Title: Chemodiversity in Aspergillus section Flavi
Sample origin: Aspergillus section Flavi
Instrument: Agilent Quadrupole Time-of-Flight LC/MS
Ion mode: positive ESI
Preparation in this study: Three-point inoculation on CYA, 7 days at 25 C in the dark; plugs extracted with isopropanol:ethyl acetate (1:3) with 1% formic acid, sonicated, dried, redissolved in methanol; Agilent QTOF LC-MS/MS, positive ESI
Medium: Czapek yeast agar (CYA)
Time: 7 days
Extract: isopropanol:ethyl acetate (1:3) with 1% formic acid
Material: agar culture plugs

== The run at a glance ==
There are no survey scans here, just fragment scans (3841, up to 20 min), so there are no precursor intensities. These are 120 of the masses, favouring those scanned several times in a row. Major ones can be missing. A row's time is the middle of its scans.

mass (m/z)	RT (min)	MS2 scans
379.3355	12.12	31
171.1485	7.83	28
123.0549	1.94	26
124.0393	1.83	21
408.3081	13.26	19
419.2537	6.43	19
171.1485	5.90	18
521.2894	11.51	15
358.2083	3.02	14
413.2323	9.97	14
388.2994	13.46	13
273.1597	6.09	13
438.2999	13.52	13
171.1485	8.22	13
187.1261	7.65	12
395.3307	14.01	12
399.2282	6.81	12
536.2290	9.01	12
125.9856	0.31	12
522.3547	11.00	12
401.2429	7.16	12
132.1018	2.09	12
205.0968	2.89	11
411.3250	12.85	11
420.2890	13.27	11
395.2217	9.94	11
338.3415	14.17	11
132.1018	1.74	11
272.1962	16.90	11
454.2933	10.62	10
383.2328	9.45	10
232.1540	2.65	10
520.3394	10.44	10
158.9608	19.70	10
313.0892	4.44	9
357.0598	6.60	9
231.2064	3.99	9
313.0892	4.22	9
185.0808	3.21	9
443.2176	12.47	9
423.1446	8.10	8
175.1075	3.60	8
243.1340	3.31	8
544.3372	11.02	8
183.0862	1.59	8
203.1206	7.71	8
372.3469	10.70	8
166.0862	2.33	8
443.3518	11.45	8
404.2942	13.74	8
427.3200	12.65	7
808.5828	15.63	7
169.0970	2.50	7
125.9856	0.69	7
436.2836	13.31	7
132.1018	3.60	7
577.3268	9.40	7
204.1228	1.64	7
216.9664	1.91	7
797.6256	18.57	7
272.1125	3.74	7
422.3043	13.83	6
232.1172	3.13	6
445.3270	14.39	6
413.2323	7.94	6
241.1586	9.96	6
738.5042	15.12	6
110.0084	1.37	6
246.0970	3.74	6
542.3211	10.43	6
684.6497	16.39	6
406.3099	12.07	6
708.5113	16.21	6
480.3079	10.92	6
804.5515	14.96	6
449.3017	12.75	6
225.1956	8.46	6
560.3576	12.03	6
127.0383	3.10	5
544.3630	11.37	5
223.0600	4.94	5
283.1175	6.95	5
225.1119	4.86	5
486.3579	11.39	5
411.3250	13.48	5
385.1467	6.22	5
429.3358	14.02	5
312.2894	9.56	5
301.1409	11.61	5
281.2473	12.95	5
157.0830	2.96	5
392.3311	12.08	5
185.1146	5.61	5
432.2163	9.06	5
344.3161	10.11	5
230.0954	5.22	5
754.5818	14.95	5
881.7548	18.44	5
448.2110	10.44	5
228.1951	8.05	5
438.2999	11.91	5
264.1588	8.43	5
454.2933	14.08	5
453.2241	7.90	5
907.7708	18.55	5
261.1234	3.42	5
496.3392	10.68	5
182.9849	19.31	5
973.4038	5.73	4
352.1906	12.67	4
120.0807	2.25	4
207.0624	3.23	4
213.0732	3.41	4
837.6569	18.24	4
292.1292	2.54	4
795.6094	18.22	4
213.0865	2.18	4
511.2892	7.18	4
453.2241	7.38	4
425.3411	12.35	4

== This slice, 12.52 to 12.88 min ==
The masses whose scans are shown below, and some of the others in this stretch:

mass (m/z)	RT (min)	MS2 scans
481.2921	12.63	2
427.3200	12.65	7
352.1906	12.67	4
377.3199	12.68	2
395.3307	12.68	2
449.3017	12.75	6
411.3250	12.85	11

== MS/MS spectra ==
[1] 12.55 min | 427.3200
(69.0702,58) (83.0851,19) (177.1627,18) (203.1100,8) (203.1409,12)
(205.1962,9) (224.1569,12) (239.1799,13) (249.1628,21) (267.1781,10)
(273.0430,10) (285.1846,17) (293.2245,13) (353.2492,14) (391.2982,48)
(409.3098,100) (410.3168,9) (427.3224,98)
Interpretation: The ion is C28H43O3+. (p = 0.99).
Fragment ions: m/z 69.0702 C5H9+ | m/z 83.0851 C6H11+ | m/z 177.1627 C13H21+ | m/z 239.1799 C18H23+ | m/z 285.1846 C19H25O2+ | m/z 391.2982 C28H39O+ loss of 2 H2O | m/z 409.3098 C28H41O2+ loss of H2O | m/z 427.3224 C28H43O3+ precursor

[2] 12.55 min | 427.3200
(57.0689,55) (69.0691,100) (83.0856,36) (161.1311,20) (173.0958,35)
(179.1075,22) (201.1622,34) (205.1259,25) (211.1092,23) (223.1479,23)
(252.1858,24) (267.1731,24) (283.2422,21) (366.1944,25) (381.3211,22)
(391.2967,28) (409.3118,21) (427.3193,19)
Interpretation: The ion is C28H43O3+. (p = 0.97).
Fragment ions: m/z 57.0689 C4H9+ | m/z 69.0691 C5H9+ | m/z 83.0856 C6H11+ | m/z 173.0958 C12H13O+ | m/z 223.1479 C17H19+ | m/z 252.1858 C19H24+• | m/z 267.1731 C19H23O+ | m/z 283.2422 C21H31+ | m/z 427.3193 C28H43O3+ precursor

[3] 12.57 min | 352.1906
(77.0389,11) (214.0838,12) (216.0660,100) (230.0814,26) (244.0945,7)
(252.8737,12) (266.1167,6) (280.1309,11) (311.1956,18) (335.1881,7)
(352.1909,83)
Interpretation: Tentative composition C22H26NO3+. (p = 0.80).
Fragment ions: m/z 77.0389 C6H5+ | m/z 216.0660 C12H10NO3+ | m/z 230.0814 C13H12NO3+ | m/z 266.1167 C17H16NO2+ loss of C5H10O | m/z 352.1909 C22H26NO3+ precursor

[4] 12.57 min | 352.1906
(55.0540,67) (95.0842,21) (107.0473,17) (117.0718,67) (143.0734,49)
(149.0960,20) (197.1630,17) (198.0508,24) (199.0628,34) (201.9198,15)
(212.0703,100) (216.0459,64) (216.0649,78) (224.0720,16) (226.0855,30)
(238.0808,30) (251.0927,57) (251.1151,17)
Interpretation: Tentative composition C22H26NO3+. (p = 0.83).
Fragment ions: m/z 55.0540 C4H7+ | m/z 143.0734 C10H9N+• | m/z 149.0960 C10H13O+ | m/z 199.0628 C12H9NO2+• | m/z 212.0703 C13H10NO2+ | m/z 216.0649 C12H10NO3+ | m/z 226.0855 C14H12NO2+ | m/z 251.0927 C16H13NO2+•

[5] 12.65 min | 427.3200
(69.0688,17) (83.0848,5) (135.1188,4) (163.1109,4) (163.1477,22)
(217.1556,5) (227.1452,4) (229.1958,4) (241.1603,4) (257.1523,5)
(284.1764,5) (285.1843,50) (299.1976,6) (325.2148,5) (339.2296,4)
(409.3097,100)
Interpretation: The ion is C28H43O3+. (p = 0.98). Class: Steroids and steroid derivatives.
Fragment ions: m/z 69.0688 C5H9+ | m/z 83.0848 C6H11+ | m/z 163.1109 C11H15O+ | m/z 163.1477 C12H19+ | m/z 257.1523 C17H21O2+ | m/z 285.1843 C19H25O2+ | m/z 325.2148 C22H29O2+ | m/z 409.3097 C28H41O2+ loss of H2O

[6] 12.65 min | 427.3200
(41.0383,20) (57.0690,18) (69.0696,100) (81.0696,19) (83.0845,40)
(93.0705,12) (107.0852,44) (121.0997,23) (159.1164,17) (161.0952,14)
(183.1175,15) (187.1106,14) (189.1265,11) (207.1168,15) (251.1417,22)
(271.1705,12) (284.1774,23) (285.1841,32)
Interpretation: Likely formula C28H42O3 ([M+H]+, ion C28H43O3+). (p = 0.92).
Fragment ions: m/z 41.0383 C3H5+ | m/z 57.0690 C4H9+ | m/z 69.0696 C5H9+ | m/z 81.0696 C6H9+ | m/z 83.0845 C6H11+ | m/z 93.0705 C7H9+ | m/z 107.0852 C8H11+ | m/z 159.1164 C12H15+ | m/z 161.0952 C11H13O+ | m/z 187.1106 C13H15O+ | m/z 189.1265 C13H17O+ | m/z 207.1168 C16H15+ | m/z 284.1774 C19H24O2+• | m/z 285.1841 C19H25O2+

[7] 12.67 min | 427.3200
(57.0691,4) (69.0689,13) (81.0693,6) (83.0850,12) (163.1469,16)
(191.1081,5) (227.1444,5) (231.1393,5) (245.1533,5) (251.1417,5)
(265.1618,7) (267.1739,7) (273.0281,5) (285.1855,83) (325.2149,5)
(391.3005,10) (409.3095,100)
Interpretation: Likely formula C28H42O3 ([M+H]+, ion C28H43O3+). (p = 0.85).
Fragment ions: m/z 57.0691 C4H9+ | m/z 69.0689 C5H9+ | m/z 81.0693 C6H9+ | m/z 83.0850 C6H11+ | m/z 163.1469 C12H19+ | m/z 245.1533 C16H21O2+ | m/z 267.1739 C19H23O+ | m/z 285.1855 C19H25O2+ | m/z 325.2149 C22H29O2+ | m/z 409.3095 C28H41O2+ loss of H2O
Candidates for C28H42O3 [M+H]+, with the chance of each: 3beta,14beta-dihydroxyergosta-5,8,22-trien-7-one, CC(C)C(C)C=CC(C)C1CCC2(O)C3=C(CCC12C)C1(C)CCC(O)CC1=CC3=O (6%) | CC(C)C(C)C=CC(C)C1CC(O)C2C3=C(CCC12C)C1(C)CCC(O)CC1=CC3=O (in silico) (5%) | CC(C)C(C)C=CC(C)C1(O)CCC2C3=C(CCC21C)C1(C)CCC(O)CC1=CC3=O (in silico) (3%) | other (86%)

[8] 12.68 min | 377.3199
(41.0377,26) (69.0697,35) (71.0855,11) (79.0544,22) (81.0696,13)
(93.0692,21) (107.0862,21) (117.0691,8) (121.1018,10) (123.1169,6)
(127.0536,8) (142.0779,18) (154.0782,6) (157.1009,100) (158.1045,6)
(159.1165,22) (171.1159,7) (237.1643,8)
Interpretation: The ion is C28H41+. (p = 0.99).
Fragment ions: m/z 41.0377 C3H5+ | m/z 69.0697 C5H9+ | m/z 71.0855 C5H11+ | m/z 79.0544 C6H7+ | m/z 81.0696 C6H9+ | m/z 93.0692 C7H9+ | m/z 107.0862 C8H11+ | m/z 117.0691 C9H9+ | m/z 121.1018 C9H13+ | m/z 123.1169 C9H15+ | m/z 127.0536 C10H7+ | m/z 142.0779 C11H10+• | m/z 157.1009 C12H13+ | m/z 159.1165 C12H15+ | m/z 171.1159 C13H15+ | m/z 237.1643 C18H21+
Candidates for C28H44O2 [M+H-2H2O]+, with the chance of each: CC1=C(C=CC2=CCCC3(C)C2CCC3C(C)C=CC(C)C(C)C)CC(O)CC1O (6%) | CC(C)C(C)C=CC(C)C1CCC2C3=C(CCC21C)C1(C)CCC(O)CC1(O)C=C3 (in silico) (5%) | other (89%)

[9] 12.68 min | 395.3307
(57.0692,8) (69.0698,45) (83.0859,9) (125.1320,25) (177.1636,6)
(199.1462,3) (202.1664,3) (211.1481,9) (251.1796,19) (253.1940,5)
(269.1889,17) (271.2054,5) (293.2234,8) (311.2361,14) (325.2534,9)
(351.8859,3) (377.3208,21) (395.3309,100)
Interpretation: The ion is C28H43O+. (p = 1.00). Class: Steroids and steroid derivatives.
Fragment ions: m/z 57.0692 C4H9+ | m/z 69.0698 C5H9+ | m/z 83.0859 C6H11+ | m/z 125.1320 C9H17+ | m/z 177.1636 C13H21+ | m/z 211.1481 C16H19+ | m/z 251.1796 C19H23+ | m/z 253.1940 C19H25+ | m/z 269.1889 C19H25O+ | m/z 271.2054 C19H27O+ | m/z 311.2361 C22H31O+ loss of C6H12 | m/z 377.3208 C28H41+ loss of H2O | m/z 395.3309 C28H43O+ precursor

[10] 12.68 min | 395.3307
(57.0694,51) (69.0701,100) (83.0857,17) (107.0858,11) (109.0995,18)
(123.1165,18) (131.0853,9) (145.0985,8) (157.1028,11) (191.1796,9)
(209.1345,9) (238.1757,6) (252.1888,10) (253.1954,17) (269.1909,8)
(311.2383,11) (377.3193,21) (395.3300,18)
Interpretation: Tentative composition C28H43O+. This scan alone may not settle the call. (p = 0.90).
Fragment ions: m/z 57.0694 C4H9+ | m/z 69.0701 C5H9+ | m/z 83.0857 C6H11+ | m/z 107.0858 C8H11+ | m/z 123.1165 C9H15+ | m/z 131.0853 C10H11+ | m/z 191.1796 C14H23+ | m/z 253.1954 C19H25+ | m/z 377.3193 C28H41+ loss of H2O | m/z 395.3300 C28H43O+ precursor

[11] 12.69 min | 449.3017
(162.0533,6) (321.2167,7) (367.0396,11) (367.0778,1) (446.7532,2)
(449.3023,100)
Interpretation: Tentative composition C28H42NaO3+. Another ion of the same compound would help confirm this.

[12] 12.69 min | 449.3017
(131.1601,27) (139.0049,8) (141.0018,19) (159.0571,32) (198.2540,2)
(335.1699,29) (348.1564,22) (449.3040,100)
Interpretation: The ion is C28H42NaO3+. Another ion of the same compound would help confirm this. Some main peaks are unassigned, so the spectrum may be mixed.

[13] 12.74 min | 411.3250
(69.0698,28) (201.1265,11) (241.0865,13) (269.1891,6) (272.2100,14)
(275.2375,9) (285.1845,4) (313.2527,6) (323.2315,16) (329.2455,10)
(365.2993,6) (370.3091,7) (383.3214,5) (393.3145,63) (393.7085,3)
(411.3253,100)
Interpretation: Tentative composition C28H43O2+. (p = 0.86).
Fragment ions: m/z 69.0698 C5H9+ | m/z 201.1265 C14H17O+ | m/z 269.1891 C19H25O+ | m/z 275.2375 C19H31O+ | m/z 285.1845 C19H25O2+ | m/z 313.2527 C22H33O+ loss of C6H10O | m/z 393.3145 C28H41O+ loss of H2O | m/z 411.3253 C28H43O2+ precursor

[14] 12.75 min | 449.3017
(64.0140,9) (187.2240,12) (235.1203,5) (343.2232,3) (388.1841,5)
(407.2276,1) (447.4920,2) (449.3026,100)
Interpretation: Tentative composition C28H42NaO3+. Another ion of the same compound would help confirm this.

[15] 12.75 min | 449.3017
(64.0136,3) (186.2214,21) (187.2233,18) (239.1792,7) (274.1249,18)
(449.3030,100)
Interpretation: Tentative composition C28H42NaO3+. Another ion of the same compound would help confirm this.

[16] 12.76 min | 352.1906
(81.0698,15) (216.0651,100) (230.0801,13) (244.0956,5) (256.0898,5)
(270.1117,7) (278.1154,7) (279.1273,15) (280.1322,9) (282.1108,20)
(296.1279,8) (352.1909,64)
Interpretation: The ion is C22H26NO3+. (p = 0.99).
Fragment ions: m/z 81.0698 C6H9+ | m/z 216.0651 C12H10NO3+ | m/z 230.0801 C13H12NO3+ | m/z 244.0956 C14H14NO3+ | m/z 270.1117 C16H16NO3+ loss of C6H10 | m/z 280.1322 C18H18NO2+ loss of C4H8O | m/z 296.1279 C18H18NO3+ loss of C4H8 | m/z 352.1909 C22H26NO3+ precursor

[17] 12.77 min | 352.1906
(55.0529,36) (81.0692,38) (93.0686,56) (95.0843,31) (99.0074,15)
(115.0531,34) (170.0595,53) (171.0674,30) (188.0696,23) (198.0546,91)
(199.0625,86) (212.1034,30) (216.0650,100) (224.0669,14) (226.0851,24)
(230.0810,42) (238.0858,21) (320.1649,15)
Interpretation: Tentative composition C22H26NO3+. (p = 0.81).
Fragment ions: m/z 81.0692 C6H9+ | m/z 99.0074 C4H3O3+ | m/z 115.0531 C9H7+ | m/z 170.0595 C11H8NO+ | m/z 171.0674 C11H9NO+• | m/z 188.0696 C11H10NO2+ | m/z 198.0546 C12H8NO2+ | m/z 199.0625 C12H9NO2+• | m/z 216.0650 C12H10NO3+ | m/z 226.0851 C14H12NO2+ | m/z 230.0810 C13H12NO3+ | m/z 238.0858 C15H12NO2+ | m/z 320.1649 C21H22NO2+ loss of CH4O

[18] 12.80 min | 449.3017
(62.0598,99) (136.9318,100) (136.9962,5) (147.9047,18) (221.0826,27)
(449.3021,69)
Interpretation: Tentative composition C28H42NaO3+. Another ion of the same compound would help confirm this. Some main peaks are unassigned, so the spectrum may be mixed.

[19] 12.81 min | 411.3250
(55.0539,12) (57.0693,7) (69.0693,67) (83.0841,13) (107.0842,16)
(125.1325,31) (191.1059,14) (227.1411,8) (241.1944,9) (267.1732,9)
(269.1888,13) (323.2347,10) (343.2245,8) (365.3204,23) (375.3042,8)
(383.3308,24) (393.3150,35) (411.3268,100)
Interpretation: The ion is C28H43O2+. (p = 0.97).
Fragment ions: m/z 55.0539 C4H7+ | m/z 57.0693 C4H9+ | m/z 69.0693 C5H9+ | m/z 125.1325 C9H17+ | m/z 191.1059 C12H15O2+ | m/z 241.1944 C18H25+ | m/z 267.1732 C19H23O+ | m/z 269.1888 C19H25O+ | m/z 365.3204 C27H41+ loss of CH2O2 | m/z 375.3042 C28H39+ loss of 2 H2O | m/z 383.3308 C27H43O+ loss of CO | m/z 393.3150 C28H41O+ loss of H2O | m/z 411.3268 C28H43O2+ precursor

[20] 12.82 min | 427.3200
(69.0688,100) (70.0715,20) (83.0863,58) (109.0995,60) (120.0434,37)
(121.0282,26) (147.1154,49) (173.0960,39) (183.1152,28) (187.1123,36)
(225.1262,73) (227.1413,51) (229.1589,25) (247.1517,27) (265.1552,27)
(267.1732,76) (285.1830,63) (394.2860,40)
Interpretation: Tentative composition C28H43O3+. (p = 0.87).
Fragment ions: m/z 69.0688 C5H9+ | m/z 83.0863 C6H11+ | m/z 121.0282 C7H5O2+ | m/z 173.0960 C12H13O+ | m/z 187.1123 C13H15O+ | m/z 225.1262 C16H17O+ | m/z 229.1589 C16H21O+ | m/z 267.1732 C19H23O+ | m/z 394.2860 C27H38O2+•

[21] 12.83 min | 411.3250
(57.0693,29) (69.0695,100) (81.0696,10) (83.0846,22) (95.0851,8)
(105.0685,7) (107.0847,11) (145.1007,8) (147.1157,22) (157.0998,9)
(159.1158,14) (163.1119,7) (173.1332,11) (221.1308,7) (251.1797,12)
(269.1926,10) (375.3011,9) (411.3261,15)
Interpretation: The ion is C28H43O2+. (p = 1.00). Class: Steroids and steroid derivatives.
Fragment ions: m/z 57.0693 C4H9+ | m/z 69.0695 C5H9+ | m/z 81.0696 C6H9+ | m/z 83.0846 C6H11+ | m/z 95.0851 C7H11+ | m/z 107.0847 C8H11+ | m/z 145.1007 C11H13+ | m/z 147.1157 C11H15+ | m/z 159.1158 C12H15+ | m/z 163.1119 C11H15O+ | m/z 251.1797 C19H23+ | m/z 411.3261 C28H43O2+ precursor

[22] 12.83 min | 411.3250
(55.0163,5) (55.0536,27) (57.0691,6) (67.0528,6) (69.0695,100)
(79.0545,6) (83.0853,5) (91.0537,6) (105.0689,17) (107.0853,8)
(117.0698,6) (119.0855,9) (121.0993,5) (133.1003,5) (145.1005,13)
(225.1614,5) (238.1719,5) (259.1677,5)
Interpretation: The ion is C28H43O2+. (p = 1.00). Class: Steroids and steroid derivatives.
Fragment ions: m/z 55.0536 C4H7+ | m/z 57.0691 C4H9+ | m/z 69.0695 C5H9+ | m/z 79.0545 C6H7+ | m/z 83.0853 C6H11+ | m/z 91.0537 C7H7+ | m/z 105.0689 C8H9+ | m/z 107.0853 C8H11+ | m/z 117.0698 C9H9+ | m/z 119.0855 C9H11+ | m/z 133.1003 C10H13+ | m/z 145.1005 C11H13+ | m/z 259.1677 C17H23O2+
Candidates for C28H42O2 [M+H]+, with the chance of each: CC(C)C(C)C=CC(C)C1CCC2C3=CC(=O)C4(O)CC=CCC4(C)C3CCC21C (11%) | cyathisterone, CC(C)C(C)C=CC(C)C1CCC2C3=CC(=O)C4CC(=O)CCC4(C)C3CCC21C (7%) | other (82%)

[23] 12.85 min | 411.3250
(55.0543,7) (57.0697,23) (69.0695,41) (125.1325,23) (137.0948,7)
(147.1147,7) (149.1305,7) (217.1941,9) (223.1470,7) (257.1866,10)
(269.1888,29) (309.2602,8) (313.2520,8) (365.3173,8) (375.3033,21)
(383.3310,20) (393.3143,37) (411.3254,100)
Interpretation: The ion is C28H43O2+. (p = 0.98).
Fragment ions: m/z 55.0543 C4H7+ | m/z 57.0697 C4H9+ | m/z 69.0695 C5H9+ | m/z 125.1325 C9H17+ | m/z 217.1941 C16H25+ | m/z 223.1470 C17H19+ | m/z 269.1888 C19H25O+ | m/z 313.2520 C22H33O+ loss of C6H10O | m/z 375.3033 C28H39+ loss of 2 H2O | m/z 383.3310 C27H43O+ loss of CO | m/z 393.3143 C28H41O+ loss of H2O | m/z 411.3254 C28H43O2+ precursor

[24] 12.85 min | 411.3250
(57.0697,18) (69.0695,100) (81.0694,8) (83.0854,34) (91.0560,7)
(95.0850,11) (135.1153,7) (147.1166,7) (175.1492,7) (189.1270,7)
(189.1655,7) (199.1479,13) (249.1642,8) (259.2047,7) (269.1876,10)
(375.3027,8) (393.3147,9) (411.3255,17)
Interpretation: The ion is C28H43O2+. (p = 0.93).
Fragment ions: m/z 57.0697 C4H9+ | m/z 69.0695 C5H9+ | m/z 81.0694 C6H9+ | m/z 83.0854 C6H11+ | m/z 95.0850 C7H11+ | m/z 147.1166 C11H15+ | m/z 189.1270 C13H17O+ | m/z 199.1479 C15H19+ | m/z 259.2047 C18H27O+ | m/z 375.3027 C28H39+ loss of 2 H2O | m/z 393.3147 C28H41O+ loss of H2O | m/z 411.3255 C28H43O2+ precursor

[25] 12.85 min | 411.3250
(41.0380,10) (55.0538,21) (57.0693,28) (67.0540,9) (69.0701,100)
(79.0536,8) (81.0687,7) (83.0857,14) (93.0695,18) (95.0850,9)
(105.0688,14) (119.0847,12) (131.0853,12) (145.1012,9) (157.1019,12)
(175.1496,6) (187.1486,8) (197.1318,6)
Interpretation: The ion is C28H43O2+. (p = 1.00). Class: Steroids and steroid derivatives.
Fragment ions: m/z 41.0380 C3H5+ | m/z 55.0538 C4H7+ | m/z 57.0693 C4H9+ | m/z 67.0540 C5H7+ | m/z 69.0701 C5H9+ | m/z 79.0536 C6H7+ | m/z 83.0857 C6H11+ | m/z 93.0695 C7H9+ | m/z 95.0850 C7H11+ | m/z 105.0688 C8H9+ | m/z 119.0847 C9H11+ | m/z 131.0853 C10H11+ | m/z 145.1012 C11H13+ | m/z 187.1486 C14H19+ | m/z 197.1318 C15H17+
Candidates for C28H42O2 [M+H]+, with the chance of each: CC(C)C(C)C=CC(C)C1CCC2C3=CC(=O)C4(O)CC=CCC4(C)C3CCC21C (11%) | cyathisterone, CC(C)C(C)C=CC(C)C1CCC2C3=CC(=O)C4CC(=O)CCC4(C)C3CCC21C (7%) | other (82%)

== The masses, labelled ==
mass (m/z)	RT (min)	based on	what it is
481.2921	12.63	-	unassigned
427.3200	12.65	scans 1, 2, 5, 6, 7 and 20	probably C28H42O3 [M+H]+
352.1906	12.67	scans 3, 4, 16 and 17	tentatively C22H26NO3+
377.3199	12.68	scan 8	C28H41+
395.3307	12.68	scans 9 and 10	C28H43O+
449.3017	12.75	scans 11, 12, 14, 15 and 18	tentatively C28H42NaO3+
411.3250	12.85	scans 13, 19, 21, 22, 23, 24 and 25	tentatively C28H43O2+